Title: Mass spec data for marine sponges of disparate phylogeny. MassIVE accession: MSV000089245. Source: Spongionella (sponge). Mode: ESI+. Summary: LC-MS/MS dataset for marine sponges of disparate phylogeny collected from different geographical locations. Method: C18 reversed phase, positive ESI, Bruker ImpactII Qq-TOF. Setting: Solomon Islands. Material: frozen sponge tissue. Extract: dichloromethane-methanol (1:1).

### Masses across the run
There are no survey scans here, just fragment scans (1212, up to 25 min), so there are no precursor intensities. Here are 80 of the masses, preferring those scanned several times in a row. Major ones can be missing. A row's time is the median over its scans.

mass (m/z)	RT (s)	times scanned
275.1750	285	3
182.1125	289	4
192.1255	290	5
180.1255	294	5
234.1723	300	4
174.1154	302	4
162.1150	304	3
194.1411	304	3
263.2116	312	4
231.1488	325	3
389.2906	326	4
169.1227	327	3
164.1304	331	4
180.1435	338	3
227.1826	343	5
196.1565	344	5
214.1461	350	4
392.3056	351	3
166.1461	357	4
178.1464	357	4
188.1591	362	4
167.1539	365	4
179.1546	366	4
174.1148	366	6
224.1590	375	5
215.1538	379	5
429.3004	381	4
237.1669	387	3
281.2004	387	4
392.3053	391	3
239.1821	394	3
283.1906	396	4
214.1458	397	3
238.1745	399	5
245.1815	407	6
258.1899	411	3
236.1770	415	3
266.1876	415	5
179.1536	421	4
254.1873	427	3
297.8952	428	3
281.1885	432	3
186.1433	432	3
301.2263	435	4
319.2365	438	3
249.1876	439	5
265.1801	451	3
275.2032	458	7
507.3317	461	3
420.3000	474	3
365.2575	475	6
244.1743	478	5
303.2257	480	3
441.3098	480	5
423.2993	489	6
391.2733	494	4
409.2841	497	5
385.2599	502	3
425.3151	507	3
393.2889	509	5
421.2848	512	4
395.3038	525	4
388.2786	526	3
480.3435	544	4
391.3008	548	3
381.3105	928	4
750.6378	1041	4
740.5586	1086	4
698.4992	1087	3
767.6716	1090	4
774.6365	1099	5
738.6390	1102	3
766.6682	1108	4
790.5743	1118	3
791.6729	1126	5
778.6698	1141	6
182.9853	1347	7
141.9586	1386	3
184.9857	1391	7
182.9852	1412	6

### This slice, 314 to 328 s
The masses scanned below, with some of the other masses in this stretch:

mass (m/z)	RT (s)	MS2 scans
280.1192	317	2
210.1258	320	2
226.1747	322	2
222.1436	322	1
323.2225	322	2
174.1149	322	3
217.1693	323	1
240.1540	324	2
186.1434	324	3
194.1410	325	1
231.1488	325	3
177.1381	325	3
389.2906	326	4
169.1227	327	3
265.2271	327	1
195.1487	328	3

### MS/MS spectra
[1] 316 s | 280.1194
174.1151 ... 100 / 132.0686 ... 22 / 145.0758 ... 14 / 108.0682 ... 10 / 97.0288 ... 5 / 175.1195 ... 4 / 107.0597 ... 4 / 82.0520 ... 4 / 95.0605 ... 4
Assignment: Best ion formula, uncertain: C15H14N5O+.

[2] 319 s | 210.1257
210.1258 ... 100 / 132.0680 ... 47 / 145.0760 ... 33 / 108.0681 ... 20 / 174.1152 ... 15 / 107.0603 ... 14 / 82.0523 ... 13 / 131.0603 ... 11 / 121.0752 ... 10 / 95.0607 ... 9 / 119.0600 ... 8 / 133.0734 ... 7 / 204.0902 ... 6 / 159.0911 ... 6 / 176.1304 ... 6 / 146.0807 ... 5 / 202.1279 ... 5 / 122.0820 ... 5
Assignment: By mass alone: 95.0607 C5H7N2+.

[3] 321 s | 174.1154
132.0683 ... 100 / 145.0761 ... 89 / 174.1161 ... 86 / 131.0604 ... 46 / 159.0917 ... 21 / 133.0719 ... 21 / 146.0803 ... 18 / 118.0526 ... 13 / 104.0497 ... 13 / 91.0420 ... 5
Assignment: Mass differences fit C4H8 to 118.0526. By mass alone: 104.0497 C7H6N+.

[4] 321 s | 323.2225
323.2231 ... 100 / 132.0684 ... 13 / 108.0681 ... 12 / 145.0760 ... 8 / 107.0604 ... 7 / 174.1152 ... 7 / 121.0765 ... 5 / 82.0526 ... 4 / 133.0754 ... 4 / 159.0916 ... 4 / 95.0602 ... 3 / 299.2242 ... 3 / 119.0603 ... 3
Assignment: Formula candidates: C20H27N4+ 0.78. Under C20H27N4+: peaks explained: 119.0603 C7H7N2+, 107.0604 C6H7N2+, 95.0602 C5H7N2+.

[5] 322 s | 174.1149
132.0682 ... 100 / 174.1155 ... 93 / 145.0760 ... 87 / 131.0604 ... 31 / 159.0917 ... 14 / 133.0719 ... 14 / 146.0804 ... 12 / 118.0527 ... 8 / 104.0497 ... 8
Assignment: By mass alone: 104.0497 C7H6N+.

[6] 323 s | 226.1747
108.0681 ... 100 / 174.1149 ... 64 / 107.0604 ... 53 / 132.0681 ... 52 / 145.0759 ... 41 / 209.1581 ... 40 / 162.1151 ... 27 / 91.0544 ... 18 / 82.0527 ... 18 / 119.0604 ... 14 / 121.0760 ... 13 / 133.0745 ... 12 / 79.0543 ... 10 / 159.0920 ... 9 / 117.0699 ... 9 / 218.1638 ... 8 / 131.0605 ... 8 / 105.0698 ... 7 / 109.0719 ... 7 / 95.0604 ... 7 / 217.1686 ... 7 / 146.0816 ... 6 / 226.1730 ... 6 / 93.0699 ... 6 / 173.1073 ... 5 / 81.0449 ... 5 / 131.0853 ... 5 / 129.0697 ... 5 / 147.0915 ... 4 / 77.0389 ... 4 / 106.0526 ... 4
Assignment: No confident match or formula.

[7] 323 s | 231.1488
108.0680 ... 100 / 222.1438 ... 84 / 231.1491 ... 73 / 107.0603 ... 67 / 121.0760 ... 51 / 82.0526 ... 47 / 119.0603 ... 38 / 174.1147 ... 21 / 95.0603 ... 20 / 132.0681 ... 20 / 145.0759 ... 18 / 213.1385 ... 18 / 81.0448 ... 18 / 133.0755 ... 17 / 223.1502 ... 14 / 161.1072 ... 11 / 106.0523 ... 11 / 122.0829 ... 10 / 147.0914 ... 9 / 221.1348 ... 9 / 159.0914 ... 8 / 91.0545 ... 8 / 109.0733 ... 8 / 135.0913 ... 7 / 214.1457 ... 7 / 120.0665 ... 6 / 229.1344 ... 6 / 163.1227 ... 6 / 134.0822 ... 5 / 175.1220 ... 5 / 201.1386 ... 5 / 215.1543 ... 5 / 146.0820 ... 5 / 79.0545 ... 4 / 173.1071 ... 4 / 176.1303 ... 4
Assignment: Best ion formula, uncertain: C14H19N2O+. Confidence 0.63.
Peaks:
  231.1491 precursor
  213.1385 C14H17N2+
  201.1386 C13H17N2+
  175.1220 C11H15N2+
  173.1071 C11H13N2+
  163.1227 C10H15N2+
  119.0603 C7H7N2+
  107.0603 C6H7N2+
  95.0603 C5H7N2+
  91.0545 C7H7+
  81.0448 C4H5N2+
  79.0545 C6H7+

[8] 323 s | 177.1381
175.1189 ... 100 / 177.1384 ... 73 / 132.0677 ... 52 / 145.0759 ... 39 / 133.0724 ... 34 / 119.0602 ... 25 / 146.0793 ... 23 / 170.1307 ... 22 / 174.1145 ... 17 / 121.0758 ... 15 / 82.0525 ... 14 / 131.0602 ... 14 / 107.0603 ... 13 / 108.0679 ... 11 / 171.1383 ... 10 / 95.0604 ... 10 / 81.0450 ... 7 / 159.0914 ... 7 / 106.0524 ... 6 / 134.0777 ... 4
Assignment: Likely formula C11H16N2 ([M+H]+, ion C11H17N2+). Some main peaks are unassigned, so the spectrum may be mixed.

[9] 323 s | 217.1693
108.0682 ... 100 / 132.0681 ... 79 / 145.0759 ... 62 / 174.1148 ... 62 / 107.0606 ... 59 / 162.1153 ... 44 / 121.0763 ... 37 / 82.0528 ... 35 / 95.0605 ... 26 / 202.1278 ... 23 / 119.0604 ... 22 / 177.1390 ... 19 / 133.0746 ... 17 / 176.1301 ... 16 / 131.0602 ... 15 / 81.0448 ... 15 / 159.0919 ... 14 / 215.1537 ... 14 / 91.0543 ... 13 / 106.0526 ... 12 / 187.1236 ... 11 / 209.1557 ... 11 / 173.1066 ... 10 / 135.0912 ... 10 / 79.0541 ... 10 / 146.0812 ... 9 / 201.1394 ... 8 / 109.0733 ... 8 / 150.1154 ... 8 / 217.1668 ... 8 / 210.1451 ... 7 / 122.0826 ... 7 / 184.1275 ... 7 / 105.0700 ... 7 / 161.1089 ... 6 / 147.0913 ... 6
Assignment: Best ion formula, uncertain: C14H21N2+. This spectrum alone may not be enough to confirm it. Confidence 0.64.
Ranked candidates for C14H20N2 [M+H]+:
  0.37 2-heptyl-1H-benzimidazole, CCCCCCCc1nc2ccccc2[nH]1
  0.63 something else
Peaks:
  201.1394 C13H17N2+
  187.1236 C12H15N2+
  177.1390 C11H17N2+
  173.1066 C11H13N2+
  131.0602 C8H7N2+
  119.0604 C7H7N2+
  107.0606 C6H7N2+
  105.0700 C8H9+
  95.0605 C5H7N2+
  91.0543 C7H7+
  81.0448 C4H5N2+
  79.0541 C6H7+

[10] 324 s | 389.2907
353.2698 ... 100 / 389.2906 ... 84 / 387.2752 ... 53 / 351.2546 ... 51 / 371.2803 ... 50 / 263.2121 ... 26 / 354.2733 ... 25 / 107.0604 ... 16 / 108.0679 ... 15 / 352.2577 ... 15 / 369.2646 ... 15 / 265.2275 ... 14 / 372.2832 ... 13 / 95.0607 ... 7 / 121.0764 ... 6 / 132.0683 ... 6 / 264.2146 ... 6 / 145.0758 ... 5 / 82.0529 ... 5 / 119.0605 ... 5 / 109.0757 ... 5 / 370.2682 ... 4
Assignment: Mass differences fit H2O to 371.2803, 2 H2O to 353.2698. By mass alone: 95.0607 C5H7N2+. Formula candidates: C22H37N4O2+ 0.25.

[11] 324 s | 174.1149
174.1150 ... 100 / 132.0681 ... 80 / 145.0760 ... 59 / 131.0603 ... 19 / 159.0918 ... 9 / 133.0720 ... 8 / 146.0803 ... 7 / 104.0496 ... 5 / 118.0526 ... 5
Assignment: By mass alone: 104.0496 C7H6N+.

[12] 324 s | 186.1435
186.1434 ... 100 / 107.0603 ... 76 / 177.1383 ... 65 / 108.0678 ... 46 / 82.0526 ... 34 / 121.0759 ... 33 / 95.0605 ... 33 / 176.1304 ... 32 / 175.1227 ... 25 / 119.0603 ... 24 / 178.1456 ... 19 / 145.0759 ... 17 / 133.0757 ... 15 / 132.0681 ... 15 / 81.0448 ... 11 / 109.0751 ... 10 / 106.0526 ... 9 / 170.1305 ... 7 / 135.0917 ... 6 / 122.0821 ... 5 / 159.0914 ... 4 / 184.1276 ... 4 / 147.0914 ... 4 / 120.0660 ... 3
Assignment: No annotation.

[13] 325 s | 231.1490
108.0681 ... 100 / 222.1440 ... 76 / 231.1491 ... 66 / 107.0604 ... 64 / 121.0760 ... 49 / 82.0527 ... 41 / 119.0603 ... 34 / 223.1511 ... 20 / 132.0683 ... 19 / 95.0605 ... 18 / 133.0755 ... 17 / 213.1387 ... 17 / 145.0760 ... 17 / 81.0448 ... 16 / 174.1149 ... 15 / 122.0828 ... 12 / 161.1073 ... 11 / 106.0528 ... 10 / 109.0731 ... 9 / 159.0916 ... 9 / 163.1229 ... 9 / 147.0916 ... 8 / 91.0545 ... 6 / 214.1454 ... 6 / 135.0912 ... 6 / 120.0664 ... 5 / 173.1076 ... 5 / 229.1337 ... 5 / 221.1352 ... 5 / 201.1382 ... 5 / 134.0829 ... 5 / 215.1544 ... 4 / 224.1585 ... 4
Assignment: Best ion formula, uncertain: C14H19N2O+. Confidence 0.63.
Peaks:
  231.1491 precursor
  213.1387 C14H17N2+
  201.1382 C13H17N2+
  173.1076 C11H13N2+
  163.1229 C10H15N2+
  119.0603 C7H7N2+
  107.0604 C6H7N2+
  95.0605 C5H7N2+
  91.0545 C7H7+
  81.0448 C4H5N2+

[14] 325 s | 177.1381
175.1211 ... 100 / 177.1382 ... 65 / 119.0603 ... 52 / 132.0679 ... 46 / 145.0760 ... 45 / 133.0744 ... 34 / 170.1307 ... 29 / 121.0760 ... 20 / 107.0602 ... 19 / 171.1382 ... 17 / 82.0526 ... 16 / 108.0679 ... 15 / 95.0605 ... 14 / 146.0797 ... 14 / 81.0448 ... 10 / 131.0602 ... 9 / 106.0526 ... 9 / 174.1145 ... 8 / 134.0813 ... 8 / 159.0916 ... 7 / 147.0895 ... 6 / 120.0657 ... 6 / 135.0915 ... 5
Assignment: Best ion formula, uncertain: C11H17N2+.

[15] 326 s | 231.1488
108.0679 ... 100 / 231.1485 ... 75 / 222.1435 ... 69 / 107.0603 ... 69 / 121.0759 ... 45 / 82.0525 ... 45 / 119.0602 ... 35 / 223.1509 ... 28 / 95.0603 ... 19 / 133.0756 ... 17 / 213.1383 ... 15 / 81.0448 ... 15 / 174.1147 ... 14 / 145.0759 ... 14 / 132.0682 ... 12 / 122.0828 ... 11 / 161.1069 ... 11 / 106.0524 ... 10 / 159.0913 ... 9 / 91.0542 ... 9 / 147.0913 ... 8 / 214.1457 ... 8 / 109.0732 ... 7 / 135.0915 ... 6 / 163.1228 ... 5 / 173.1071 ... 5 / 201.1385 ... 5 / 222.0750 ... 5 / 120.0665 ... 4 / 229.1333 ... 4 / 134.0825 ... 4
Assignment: Best ion formula, uncertain: C14H19N2O+. Confidence 0.63.
Peaks:
  231.1485 precursor
  213.1383 C14H17N2+
  201.1385 C13H17N2+
  173.1071 C11H13N2+
  163.1228 C10H15N2+
  119.0602 C7H7N2+
  107.0603 C6H7N2+
  95.0603 C5H7N2+
  91.0542 C7H7+
  81.0448 C4H5N2+

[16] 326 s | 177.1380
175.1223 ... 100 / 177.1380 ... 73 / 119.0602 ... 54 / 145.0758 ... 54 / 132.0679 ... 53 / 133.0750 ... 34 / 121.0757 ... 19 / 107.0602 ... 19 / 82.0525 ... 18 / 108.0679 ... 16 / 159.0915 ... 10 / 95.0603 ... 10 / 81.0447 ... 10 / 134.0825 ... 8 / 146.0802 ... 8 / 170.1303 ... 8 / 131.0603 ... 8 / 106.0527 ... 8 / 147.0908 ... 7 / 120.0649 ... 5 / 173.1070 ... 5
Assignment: Best ion formula, uncertain: C11H17N2+.

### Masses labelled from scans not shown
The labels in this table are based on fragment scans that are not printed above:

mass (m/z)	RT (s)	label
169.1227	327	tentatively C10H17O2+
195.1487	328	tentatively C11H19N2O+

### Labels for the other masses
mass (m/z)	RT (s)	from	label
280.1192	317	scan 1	tentatively C15H14N5O+
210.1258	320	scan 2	unknown
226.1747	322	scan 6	unknown
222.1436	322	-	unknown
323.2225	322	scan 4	unknown
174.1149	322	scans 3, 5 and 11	unknown
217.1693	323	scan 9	tentatively C14H21N2+
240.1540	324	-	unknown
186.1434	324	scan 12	unknown
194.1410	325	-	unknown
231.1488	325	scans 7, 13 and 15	tentatively C14H19N2O+
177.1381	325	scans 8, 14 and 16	probably C11H16N2 [M+H]+ (the spectrum may be mixed)
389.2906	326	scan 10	unknown
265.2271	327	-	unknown